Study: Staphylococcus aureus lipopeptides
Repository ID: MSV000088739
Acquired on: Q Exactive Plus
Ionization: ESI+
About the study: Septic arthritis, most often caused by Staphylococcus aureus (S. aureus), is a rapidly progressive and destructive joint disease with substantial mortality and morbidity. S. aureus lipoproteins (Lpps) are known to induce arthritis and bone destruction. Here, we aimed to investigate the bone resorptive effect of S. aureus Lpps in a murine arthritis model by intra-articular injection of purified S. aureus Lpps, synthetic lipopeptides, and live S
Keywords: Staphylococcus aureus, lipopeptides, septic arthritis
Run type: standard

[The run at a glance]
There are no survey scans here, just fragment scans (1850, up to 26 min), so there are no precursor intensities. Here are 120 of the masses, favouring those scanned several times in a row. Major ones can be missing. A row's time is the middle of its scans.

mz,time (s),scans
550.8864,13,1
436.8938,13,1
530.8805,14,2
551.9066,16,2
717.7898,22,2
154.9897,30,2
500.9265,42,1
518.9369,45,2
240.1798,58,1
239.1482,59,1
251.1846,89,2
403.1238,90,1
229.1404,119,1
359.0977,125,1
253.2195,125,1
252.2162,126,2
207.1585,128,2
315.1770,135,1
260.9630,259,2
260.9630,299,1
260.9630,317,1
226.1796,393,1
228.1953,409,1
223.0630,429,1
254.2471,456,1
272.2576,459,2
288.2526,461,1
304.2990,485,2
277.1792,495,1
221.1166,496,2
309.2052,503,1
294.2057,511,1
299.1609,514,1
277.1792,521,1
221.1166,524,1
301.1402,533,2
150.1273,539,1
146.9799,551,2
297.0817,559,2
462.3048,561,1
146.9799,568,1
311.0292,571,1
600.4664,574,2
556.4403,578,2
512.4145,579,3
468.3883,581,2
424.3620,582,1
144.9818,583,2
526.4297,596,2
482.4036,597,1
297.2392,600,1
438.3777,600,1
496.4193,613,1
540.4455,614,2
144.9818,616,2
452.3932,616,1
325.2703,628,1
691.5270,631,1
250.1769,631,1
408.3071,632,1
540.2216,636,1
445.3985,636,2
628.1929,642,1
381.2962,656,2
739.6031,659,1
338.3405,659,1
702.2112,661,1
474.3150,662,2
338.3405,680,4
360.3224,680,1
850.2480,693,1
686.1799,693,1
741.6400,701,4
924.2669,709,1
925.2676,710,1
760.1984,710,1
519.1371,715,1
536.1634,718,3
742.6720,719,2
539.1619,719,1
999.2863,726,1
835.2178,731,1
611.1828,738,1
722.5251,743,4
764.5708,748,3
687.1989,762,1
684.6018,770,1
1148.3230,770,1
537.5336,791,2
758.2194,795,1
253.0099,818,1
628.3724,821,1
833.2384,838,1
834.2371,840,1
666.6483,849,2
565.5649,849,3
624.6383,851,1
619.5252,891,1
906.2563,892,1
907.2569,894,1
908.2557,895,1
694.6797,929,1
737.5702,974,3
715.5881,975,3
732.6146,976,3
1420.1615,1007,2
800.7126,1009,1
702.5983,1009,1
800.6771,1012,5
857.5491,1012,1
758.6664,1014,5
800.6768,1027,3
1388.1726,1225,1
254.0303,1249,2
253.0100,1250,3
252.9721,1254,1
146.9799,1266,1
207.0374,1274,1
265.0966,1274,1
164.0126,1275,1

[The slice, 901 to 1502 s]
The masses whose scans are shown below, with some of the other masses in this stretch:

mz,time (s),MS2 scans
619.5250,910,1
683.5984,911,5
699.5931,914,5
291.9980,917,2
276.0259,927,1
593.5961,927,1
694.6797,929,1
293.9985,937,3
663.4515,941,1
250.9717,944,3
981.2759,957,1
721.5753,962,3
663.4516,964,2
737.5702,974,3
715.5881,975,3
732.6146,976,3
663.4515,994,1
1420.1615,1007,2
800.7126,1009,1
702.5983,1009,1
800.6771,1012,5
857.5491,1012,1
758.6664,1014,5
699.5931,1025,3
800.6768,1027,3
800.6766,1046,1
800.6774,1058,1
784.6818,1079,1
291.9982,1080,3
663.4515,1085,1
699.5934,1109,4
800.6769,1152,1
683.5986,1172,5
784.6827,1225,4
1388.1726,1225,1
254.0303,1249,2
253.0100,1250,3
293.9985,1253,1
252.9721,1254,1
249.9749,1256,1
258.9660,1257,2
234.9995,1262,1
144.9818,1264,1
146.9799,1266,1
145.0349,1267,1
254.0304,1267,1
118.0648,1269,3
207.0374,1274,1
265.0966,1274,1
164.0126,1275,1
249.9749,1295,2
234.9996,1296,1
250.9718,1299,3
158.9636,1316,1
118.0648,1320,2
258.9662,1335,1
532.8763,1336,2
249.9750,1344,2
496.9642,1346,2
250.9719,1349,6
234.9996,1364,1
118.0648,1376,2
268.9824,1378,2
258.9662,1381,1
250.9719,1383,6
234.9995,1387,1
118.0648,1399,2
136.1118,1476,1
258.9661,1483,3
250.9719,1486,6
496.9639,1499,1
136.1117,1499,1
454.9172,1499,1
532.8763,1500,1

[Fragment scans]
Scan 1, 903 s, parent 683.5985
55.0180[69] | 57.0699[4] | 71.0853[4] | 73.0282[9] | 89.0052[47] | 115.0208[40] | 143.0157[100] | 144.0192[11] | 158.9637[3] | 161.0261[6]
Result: Low-mass fragments fit 73.0282 C3H5O2+, 55.0180 C3H3O+. Formula candidates: C42H83O4S+, score 0.11.

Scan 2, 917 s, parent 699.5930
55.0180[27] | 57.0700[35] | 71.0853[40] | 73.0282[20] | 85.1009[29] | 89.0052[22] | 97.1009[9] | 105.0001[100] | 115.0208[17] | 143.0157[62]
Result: Tentative composition C42H83O5S+. A better scan would help confirm this. Confidence 0.71.
Assigned peaks:
- 55.0180 C3H3O+
- 57.0700 C4H9+
- 71.0853 C5H11+
- 73.0282 C3H5O2+
- 85.1009 C6H13+
- 89.0052 C3H5OS+
- 97.1009 C7H13+
- 105.0001 C3H5O2S+
- 115.0208 C5H7OS+
- 143.0157 C6H7O2S+
Possible structures for C42H82O5S [M+H]+ (probability):
- octadecyl 3-(3-octadecoxy-3-oxopropyl)sulfinylpropanoate, CCCCCCCCCCCCCCCCCCOC(=O)CCS(=O)CCC(=O)OCCCCCCCCCCCCCCCCCC: 0.17
- something else: 0.83

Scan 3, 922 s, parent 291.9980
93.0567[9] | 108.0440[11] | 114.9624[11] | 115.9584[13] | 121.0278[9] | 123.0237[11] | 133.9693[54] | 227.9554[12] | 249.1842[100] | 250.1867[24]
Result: Low-mass fragments fit 121.0278 C7H5O2+.

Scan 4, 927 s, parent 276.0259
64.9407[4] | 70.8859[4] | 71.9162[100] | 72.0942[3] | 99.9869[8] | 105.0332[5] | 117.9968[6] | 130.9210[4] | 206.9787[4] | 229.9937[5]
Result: Reads as inorganic or metal-containing ion. Confidence 0.65.

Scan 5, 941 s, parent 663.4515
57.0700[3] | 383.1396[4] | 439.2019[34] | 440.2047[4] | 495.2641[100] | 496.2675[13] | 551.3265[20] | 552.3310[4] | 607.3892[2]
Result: Likely Tris(2,4-di-tert-butylphenyl)phosphate, CC(C)(C)c1ccc(OP(=O)(Oc2ccc(C(C)(C)C)cc2C(C)(C)C)Oc2ccc(C(C)(C)C)cc2C(C)(C)C)c(C(C)(C)C)c1 or a close isomer (C42H63O4P, [M+H]+). Confidence 0.74. Likely class: Organic phosphoric acids and derivatives.
Assigned peaks:
- 383.1396 C22H24O4P+
- 439.2019 C26H32O4P+
- 495.2641 C30H40O4P+
- 551.3265 C34H48O4P+
Possible structures for C42H63O4P [M+H]+ (probability):
- Tris(2,4-di-tert-butylphenyl)phosphate, CC(C)(C)c1ccc(OP(=O)(Oc2ccc(C(C)(C)C)cc2C(C)(C)C)Oc2ccc(C(C)(C)C)cc2C(C)(C)C)c(C(C)(C)C)c1: 0.41
- something else: 0.59

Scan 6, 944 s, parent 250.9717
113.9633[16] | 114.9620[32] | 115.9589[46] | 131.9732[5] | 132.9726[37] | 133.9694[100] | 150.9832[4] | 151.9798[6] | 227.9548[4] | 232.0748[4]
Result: Reads as inorganic or metal-containing ion. Confidence 0.80.

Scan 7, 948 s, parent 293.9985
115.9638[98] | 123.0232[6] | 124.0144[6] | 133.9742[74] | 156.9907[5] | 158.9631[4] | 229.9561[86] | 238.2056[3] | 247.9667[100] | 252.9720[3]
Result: Reads as inorganic or metal-containing ion. Confidence 0.80.

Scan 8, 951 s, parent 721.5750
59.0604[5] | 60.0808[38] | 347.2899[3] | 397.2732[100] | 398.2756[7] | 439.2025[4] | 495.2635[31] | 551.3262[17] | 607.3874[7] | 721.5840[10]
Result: Tentative composition C42H82NaO5S+. Another ion of the same compound would help confirm this. Confidence 0.71.
Assigned peaks:
- 397.2732 C21H42NaO3S+

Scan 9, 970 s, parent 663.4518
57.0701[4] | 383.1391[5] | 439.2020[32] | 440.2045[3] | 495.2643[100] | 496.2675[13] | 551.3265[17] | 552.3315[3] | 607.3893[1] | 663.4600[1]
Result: Likely Tris(2,4-di-tert-butylphenyl)phosphate, CC(C)(C)c1ccc(OP(=O)(Oc2ccc(C(C)(C)C)cc2C(C)(C)C)Oc2ccc(C(C)(C)C)cc2C(C)(C)C)c(C(C)(C)C)c1 or a close isomer (C42H63O4P, [M+H]+). Confidence 0.74. Likely class: Organic phosphoric acids and derivatives.
Assigned peaks:
- 383.1391 C22H24O4P+
- 439.2020 C26H32O4P+
- 495.2643 C30H40O4P+
- 551.3265 C34H48O4P+
Possible structures for C42H63O4P [M+H]+ (probability):
- Tris(2,4-di-tert-butylphenyl)phosphate, CC(C)(C)c1ccc(OP(=O)(Oc2ccc(C(C)(C)C)cc2C(C)(C)C)Oc2ccc(C(C)(C)C)cc2C(C)(C)C)c(C(C)(C)C)c1: 0.41
- something else: 0.59

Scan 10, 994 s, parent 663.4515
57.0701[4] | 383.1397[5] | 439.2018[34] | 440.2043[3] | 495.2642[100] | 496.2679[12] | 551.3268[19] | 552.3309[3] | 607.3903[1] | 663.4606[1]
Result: Likely Tris(2,4-di-tert-butylphenyl)phosphate, CC(C)(C)c1ccc(OP(=O)(Oc2ccc(C(C)(C)C)cc2C(C)(C)C)Oc2ccc(C(C)(C)C)cc2C(C)(C)C)c(C(C)(C)C)c1 or a close isomer (C42H63O4P, [M+H]+). Confidence 0.74. Likely class: Organic phosphoric acids and derivatives.
Assigned peaks:
- 383.1397 C22H24O4P+
- 439.2018 C26H32O4P+
- 495.2642 C30H40O4P+
- 551.3268 C34H48O4P+
Possible structures for C42H63O4P [M+H]+ (probability):
- Tris(2,4-di-tert-butylphenyl)phosphate, CC(C)(C)c1ccc(OP(=O)(Oc2ccc(C(C)(C)C)cc2C(C)(C)C)Oc2ccc(C(C)(C)C)cc2C(C)(C)C)c(C(C)(C)C)c1: 0.41
- something else: 0.59

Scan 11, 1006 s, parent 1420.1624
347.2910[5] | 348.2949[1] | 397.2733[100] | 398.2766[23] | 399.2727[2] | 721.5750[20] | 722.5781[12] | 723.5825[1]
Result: C84H164NaO10S2+; most likely C42H82O5S as [2M+Na]+. No structure assigned. Another ion of the same compound would help confirm this. Confidence 0.82.
Assigned peaks:
- 347.2910 C21H40NaO2+

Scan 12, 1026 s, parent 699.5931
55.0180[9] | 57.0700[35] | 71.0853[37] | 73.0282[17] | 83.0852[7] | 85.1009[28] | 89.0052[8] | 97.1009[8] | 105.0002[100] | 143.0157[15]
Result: Tentative composition C42H83O5S+. A better scan would help confirm this. Confidence 0.70.
Assigned peaks:
- 55.0180 C3H3O+
- 57.0700 C4H9+
- 71.0853 C5H11+
- 73.0282 C3H5O2+
- 83.0852 C6H11+
- 85.1009 C6H13+
- 89.0052 C3H5OS+
- 97.1009 C7H13+
- 105.0002 C3H5O2S+
- 143.0157 C6H7O2S+
Possible structures for C42H82O5S [M+H]+ (probability):
- octadecyl 3-(3-octadecoxy-3-oxopropyl)sulfinylpropanoate, CCCCCCCCCCCCCCCCCCOC(=O)CCS(=O)CCC(=O)OCCCCCCCCCCCCCCCCCC: 0.17
- something else: 0.83

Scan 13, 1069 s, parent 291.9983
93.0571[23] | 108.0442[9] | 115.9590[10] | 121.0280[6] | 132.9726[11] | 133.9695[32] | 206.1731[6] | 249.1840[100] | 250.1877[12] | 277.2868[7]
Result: No confident match or formula.

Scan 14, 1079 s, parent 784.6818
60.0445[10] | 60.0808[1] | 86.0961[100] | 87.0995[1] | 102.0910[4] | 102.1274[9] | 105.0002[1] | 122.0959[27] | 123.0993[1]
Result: Low-mass fragments fit 122.0959 C8H12N+, 102.1274 C6H16N+, 86.0961 C5H12N+, 60.0445 C2H6NO+. Possible markers: 86.0961 (leucine or isoleucine immonium).

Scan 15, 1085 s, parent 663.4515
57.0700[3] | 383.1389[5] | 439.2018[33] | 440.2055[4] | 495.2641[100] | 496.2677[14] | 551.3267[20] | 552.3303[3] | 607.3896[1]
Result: Likely Tris(2,4-di-tert-butylphenyl)phosphate, CC(C)(C)c1ccc(OP(=O)(Oc2ccc(C(C)(C)C)cc2C(C)(C)C)Oc2ccc(C(C)(C)C)cc2C(C)(C)C)c(C(C)(C)C)c1 or a close isomer (C42H63O4P, [M+H]+). Confidence 0.74. Likely class: Organic phosphoric acids and derivatives.
Assigned peaks:
- 383.1389 C22H24O4P+
- 439.2018 C26H32O4P+
- 495.2641 C30H40O4P+
- 551.3267 C34H48O4P+
Possible structures for C42H63O4P [M+H]+ (probability):
- Tris(2,4-di-tert-butylphenyl)phosphate, CC(C)(C)c1ccc(OP(=O)(Oc2ccc(C(C)(C)C)cc2C(C)(C)C)Oc2ccc(C(C)(C)C)cc2C(C)(C)C)c(C(C)(C)C)c1: 0.41
- something else: 0.59

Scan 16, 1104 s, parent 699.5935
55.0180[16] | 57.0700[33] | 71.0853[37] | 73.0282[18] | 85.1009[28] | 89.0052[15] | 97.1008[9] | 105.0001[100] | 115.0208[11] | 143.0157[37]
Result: Tentative composition C42H83O5S+. A better scan would help confirm this. Confidence 0.71.
Assigned peaks:
- 55.0180 C3H3O+
- 57.0700 C4H9+
- 71.0853 C5H11+
- 73.0282 C3H5O2+
- 85.1009 C6H13+
- 89.0052 C3H5OS+
- 97.1008 C7H13+
- 105.0001 C3H5O2S+
- 115.0208 C5H7OS+
- 143.0157 C6H7O2S+
Possible structures for C42H82O5S [M+H]+ (probability):
- octadecyl 3-(3-octadecoxy-3-oxopropyl)sulfinylpropanoate, CCCCCCCCCCCCCCCCCCOC(=O)CCS(=O)CCC(=O)OCCCCCCCCCCCCCCCCCC: 0.17
- something else: 0.83

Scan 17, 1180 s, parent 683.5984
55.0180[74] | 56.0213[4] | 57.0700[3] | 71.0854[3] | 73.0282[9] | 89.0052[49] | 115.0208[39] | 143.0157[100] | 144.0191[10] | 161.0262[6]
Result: Low-mass fragments fit 73.0282 C3H5O2+, 55.0180 C3H3O+. Formula candidates: C42H83O4S+, score 0.10.

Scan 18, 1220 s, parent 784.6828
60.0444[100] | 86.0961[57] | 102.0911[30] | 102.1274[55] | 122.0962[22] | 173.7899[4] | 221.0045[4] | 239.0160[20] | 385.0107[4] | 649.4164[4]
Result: Low-mass fragments fit 122.0962 C8H12N+, 102.1274 C6H16N+, 102.0911 C5H12NO+, 86.0961 C5H12N+, 60.0444 C2H6NO+. Possible markers: 86.0961 (leucine or isoleucine immonium).

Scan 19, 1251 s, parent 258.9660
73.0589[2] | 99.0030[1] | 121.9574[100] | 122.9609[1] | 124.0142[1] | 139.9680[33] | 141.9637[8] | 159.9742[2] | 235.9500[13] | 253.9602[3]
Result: Reads as inorganic or metal-containing ion. Confidence 0.80.

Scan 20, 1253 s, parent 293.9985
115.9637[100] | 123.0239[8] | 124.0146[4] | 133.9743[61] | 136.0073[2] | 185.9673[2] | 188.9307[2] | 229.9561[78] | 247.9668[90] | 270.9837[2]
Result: Reads as inorganic or metal-containing ion. Confidence 0.80.

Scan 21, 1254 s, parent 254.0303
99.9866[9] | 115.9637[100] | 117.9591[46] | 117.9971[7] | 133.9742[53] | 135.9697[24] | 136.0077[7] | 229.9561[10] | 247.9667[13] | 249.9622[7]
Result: Reads as inorganic or metal-containing ion. Confidence 0.80.

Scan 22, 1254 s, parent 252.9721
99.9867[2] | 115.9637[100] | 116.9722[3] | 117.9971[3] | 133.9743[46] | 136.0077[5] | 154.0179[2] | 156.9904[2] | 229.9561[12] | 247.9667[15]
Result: Reads as inorganic or metal-containing ion. Confidence 0.80.

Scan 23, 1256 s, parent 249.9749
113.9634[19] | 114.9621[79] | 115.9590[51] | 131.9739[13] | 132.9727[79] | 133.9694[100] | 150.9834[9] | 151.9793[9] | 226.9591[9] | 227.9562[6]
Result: Reads as inorganic or metal-containing ion. Confidence 0.80.

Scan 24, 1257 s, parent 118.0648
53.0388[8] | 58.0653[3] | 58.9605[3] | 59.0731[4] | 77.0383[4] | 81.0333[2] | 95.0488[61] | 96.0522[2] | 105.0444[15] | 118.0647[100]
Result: Tentative composition C8H8N+.

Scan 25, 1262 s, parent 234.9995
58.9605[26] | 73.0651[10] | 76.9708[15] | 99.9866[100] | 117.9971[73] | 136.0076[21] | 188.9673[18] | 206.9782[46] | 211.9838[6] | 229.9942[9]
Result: Reads as inorganic or metal-containing ion. Confidence 0.80.

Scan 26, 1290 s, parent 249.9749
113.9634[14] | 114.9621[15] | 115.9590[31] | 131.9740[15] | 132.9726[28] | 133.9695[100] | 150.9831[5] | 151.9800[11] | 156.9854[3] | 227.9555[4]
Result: Reads as inorganic or metal-containing ion. Confidence 0.80.

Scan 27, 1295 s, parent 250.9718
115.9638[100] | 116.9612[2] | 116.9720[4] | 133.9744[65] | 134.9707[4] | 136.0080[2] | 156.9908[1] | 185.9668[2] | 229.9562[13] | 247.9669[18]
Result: Reads as inorganic or metal-containing ion. Confidence 0.80.

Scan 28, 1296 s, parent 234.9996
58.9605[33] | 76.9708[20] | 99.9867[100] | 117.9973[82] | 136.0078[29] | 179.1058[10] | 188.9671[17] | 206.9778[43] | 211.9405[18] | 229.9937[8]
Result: Reads as inorganic or metal-containing ion. Confidence 0.80.

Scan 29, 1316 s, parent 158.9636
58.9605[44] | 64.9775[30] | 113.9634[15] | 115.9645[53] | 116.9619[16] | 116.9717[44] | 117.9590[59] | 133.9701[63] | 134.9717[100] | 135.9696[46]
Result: Reads as salt cluster ion. Confidence 0.65.

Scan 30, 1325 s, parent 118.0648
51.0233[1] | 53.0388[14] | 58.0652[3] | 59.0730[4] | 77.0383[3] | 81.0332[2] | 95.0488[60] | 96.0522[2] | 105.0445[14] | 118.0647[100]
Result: Tentative composition C8H8N+.

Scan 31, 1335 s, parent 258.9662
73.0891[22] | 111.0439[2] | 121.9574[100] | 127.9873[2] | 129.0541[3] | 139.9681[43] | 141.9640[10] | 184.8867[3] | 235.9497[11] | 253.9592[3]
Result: Reads as inorganic or metal-containing ion. Confidence 0.80.

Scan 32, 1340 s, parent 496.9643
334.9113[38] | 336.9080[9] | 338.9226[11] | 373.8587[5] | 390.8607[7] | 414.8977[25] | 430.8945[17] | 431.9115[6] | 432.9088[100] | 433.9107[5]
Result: Reads as inorganic or metal-containing ion. Confidence 0.80.

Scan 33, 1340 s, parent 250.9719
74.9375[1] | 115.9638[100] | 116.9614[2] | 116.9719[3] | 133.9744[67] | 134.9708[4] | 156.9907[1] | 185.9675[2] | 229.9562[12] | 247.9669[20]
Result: Reads as inorganic or metal-containing ion. Confidence 0.80.

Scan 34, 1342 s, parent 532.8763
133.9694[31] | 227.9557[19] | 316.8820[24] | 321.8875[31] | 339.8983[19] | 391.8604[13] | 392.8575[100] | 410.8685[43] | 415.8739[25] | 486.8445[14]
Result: Reads as inorganic or metal-containing ion. Confidence 0.80.

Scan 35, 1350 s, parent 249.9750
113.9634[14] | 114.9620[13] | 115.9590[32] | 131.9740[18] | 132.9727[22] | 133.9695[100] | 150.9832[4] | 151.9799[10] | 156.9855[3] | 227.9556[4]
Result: Reads as inorganic or metal-containing ion. Confidence 0.80.

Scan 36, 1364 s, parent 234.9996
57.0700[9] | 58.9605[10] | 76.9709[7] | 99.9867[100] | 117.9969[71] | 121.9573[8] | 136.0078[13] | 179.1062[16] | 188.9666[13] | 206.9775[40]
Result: Reads as inorganic or metal-containing ion. Confidence 0.80.

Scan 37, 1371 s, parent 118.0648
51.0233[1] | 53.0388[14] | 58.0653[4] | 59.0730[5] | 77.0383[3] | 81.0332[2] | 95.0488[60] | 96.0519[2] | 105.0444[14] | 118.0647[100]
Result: Tentative composition C8H8N+.

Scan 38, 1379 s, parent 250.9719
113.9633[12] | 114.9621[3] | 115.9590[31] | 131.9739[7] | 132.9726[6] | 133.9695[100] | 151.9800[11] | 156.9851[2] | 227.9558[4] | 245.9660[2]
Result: Reads as inorganic or metal-containing ion. Confidence 0.80.

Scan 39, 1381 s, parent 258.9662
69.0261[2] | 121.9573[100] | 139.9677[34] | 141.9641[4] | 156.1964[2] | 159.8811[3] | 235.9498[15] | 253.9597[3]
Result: Reads as inorganic or metal-containing ion. Confidence 0.80.

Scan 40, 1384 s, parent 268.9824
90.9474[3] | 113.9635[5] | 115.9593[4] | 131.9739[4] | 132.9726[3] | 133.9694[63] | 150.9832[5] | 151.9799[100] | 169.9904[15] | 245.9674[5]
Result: Reads as inorganic or metal-containing ion. Confidence 0.80.

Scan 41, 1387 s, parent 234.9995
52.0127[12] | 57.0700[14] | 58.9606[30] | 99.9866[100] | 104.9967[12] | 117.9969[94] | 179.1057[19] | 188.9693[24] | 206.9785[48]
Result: Reads as inorganic or metal-containing ion. Confidence 0.80.

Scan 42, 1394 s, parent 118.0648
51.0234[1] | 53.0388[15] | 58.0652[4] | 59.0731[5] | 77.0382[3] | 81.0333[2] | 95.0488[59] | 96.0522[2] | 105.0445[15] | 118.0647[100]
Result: Tentative composition C8H8N+.

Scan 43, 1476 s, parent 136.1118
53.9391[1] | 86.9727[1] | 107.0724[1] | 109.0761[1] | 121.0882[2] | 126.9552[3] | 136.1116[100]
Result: Ion formula C9H14N+; adduct and structure open.

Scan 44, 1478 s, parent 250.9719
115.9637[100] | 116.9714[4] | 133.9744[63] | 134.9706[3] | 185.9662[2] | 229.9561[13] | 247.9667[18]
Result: Reads as inorganic or metal-containing ion. Confidence 0.80.

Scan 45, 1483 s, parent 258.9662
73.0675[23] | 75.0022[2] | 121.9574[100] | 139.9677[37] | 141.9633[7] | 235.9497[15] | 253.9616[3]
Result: Reads as inorganic or metal-containing ion. Confidence 0.80.

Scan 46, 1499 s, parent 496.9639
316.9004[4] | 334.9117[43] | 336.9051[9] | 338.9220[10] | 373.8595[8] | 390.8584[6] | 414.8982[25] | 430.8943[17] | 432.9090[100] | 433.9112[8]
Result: Reads as inorganic or metal-containing ion. Confidence 0.80.

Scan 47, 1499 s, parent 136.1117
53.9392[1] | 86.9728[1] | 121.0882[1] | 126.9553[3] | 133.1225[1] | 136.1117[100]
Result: Ion formula C9H14N+; adduct and structure open.

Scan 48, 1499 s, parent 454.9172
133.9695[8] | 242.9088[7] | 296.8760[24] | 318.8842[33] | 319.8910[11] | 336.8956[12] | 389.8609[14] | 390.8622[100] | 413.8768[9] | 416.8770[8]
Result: Reads as inorganic or metal-containing ion. Confidence 0.80.

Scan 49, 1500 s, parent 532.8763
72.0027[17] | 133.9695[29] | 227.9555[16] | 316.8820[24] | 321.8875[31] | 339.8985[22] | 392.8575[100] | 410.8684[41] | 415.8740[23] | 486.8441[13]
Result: Reads as inorganic or metal-containing ion. Confidence 0.80.

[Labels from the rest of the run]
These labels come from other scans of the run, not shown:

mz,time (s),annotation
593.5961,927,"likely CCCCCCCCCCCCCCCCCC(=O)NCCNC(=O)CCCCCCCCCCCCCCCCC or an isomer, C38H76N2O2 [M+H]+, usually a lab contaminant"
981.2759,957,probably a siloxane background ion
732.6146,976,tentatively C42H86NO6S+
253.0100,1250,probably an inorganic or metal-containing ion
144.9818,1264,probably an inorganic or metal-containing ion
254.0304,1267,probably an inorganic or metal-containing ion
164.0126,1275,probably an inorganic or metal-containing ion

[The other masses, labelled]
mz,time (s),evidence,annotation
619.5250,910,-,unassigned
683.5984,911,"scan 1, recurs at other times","unassigned (perhaps background, or a peak's tail)"
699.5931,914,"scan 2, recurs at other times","tentatively C42H83O5S+ (perhaps background, or a peak's tail)"
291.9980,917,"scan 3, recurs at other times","unassigned (perhaps background, or a peak's tail)"
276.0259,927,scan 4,probably an inorganic or metal-containing ion
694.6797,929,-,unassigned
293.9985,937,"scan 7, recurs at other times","probably an inorganic or metal-containing ion (perhaps background, or a peak's tail)"
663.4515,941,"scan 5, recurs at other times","likely Tris(2,4-di-tert-butylphenyl)phosphate or an isomer, C42H63O4P [M+H]+, usually a lab contaminant (perhaps background, or a peak's tail)"
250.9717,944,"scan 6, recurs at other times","probably an inorganic or metal-containing ion (perhaps background, or a peak's tail)"
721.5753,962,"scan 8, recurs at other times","tentatively C42H82NaO5S+ (perhaps background, or a peak's tail)"
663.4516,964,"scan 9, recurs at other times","likely Tris(2,4-di-tert-butylphenyl)phosphate or an isomer, C42H63O4P [M+H]+, usually a lab contaminant (perhaps background, or a peak's tail)"
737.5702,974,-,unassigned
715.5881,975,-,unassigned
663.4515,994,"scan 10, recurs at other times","likely Tris(2,4-di-tert-butylphenyl)phosphate or an isomer, C42H63O4P [M+H]+, usually a lab contaminant (perhaps background, or a peak's tail)"
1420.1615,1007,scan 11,probably C42H82O5S [2M+Na]+
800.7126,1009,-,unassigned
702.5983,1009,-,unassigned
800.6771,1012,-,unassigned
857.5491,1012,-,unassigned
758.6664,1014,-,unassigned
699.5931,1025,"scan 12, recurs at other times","tentatively C42H83O5S+ (perhaps background, or a peak's tail)"
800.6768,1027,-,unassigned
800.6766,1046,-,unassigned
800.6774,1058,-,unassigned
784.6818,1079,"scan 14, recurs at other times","unassigned (perhaps background, or a peak's tail)"
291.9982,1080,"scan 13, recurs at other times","unassigned (perhaps background, or a peak's tail)"
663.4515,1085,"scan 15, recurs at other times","likely Tris(2,4-di-tert-butylphenyl)phosphate or an isomer, C42H63O4P [M+H]+, usually a lab contaminant (perhaps background, or a peak's tail)"
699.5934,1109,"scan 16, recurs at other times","tentatively C42H83O5S+ (perhaps background, or a peak's tail)"
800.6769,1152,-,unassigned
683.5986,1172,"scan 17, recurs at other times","unassigned (perhaps background, or a peak's tail)"
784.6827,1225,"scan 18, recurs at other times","unassigned (perhaps background, or a peak's tail)"
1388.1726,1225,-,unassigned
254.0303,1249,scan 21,probably an inorganic or metal-containing ion
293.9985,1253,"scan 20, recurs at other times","probably an inorganic or metal-containing ion (perhaps background, or a peak's tail)"
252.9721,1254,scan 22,probably an inorganic or metal-containing ion
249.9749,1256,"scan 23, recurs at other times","probably an inorganic or metal-containing ion (perhaps background, or a peak's tail)"
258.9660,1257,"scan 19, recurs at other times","probably an inorganic or metal-containing ion (perhaps background, or a peak's tail)"
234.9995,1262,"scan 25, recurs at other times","probably an inorganic or metal-containing ion (perhaps background, or a peak's tail)"
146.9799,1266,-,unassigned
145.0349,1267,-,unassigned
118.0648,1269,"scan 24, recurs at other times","tentatively C8H8N+ (perhaps background, or a peak's tail)"
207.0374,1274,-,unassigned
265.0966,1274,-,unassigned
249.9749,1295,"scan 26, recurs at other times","probably an inorganic or metal-containing ion (perhaps background, or a peak's tail)"
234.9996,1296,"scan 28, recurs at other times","probably an inorganic or metal-containing ion (perhaps background, or a peak's tail)"
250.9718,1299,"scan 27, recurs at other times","probably an inorganic or metal-containing ion (perhaps background, or a peak's tail)"
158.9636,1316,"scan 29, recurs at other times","probably a salt cluster ion (perhaps background, or a peak's tail)"
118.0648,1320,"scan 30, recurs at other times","tentatively C8H8N+ (perhaps background, or a peak's tail)"
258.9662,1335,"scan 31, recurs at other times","probably an inorganic or metal-containing ion (perhaps background, or a peak's tail)"
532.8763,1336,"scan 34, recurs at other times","probably an inorganic or metal-containing ion (perhaps background, or a peak's tail)"
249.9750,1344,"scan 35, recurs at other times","probably an inorganic or metal-containing ion (perhaps background, or a peak's tail)"
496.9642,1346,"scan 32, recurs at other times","probably an inorganic or metal-containing ion (perhaps background, or a peak's tail)"
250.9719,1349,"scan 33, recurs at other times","probably an inorganic or metal-containing ion (perhaps background, or a peak's tail)"
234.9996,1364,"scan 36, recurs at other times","probably an inorganic or metal-containing ion (perhaps background, or a peak's tail)"
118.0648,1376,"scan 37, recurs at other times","tentatively C8H8N+ (perhaps background, or a peak's tail)"
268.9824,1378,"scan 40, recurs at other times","probably an inorganic or metal-containing ion (perhaps background, or a peak's tail)"
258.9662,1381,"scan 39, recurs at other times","probably an inorganic or metal-containing ion (perhaps background, or a peak's tail)"
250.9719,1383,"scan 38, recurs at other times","probably an inorganic or metal-containing ion (perhaps background, or a peak's tail)"
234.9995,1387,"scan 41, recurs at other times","probably an inorganic or metal-containing ion (perhaps background, or a peak's tail)"
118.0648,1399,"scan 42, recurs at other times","tentatively C8H8N+ (perhaps background, or a peak's tail)"
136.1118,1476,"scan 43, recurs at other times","probably C9H14N+ (perhaps background, or a peak's tail)"
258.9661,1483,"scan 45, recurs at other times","probably an inorganic or metal-containing ion (perhaps background, or a peak's tail)"
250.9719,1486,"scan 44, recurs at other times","probably an inorganic or metal-containing ion (perhaps background, or a peak's tail)"
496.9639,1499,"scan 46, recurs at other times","probably an inorganic or metal-containing ion (perhaps background, or a peak's tail)"
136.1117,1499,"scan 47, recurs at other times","probably C9H14N+ (perhaps background, or a peak's tail)"
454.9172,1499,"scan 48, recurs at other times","probably an inorganic or metal-containing ion (perhaps background, or a peak's tail)"
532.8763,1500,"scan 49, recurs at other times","probably an inorganic or metal-containing ion (perhaps background, or a peak's tail)"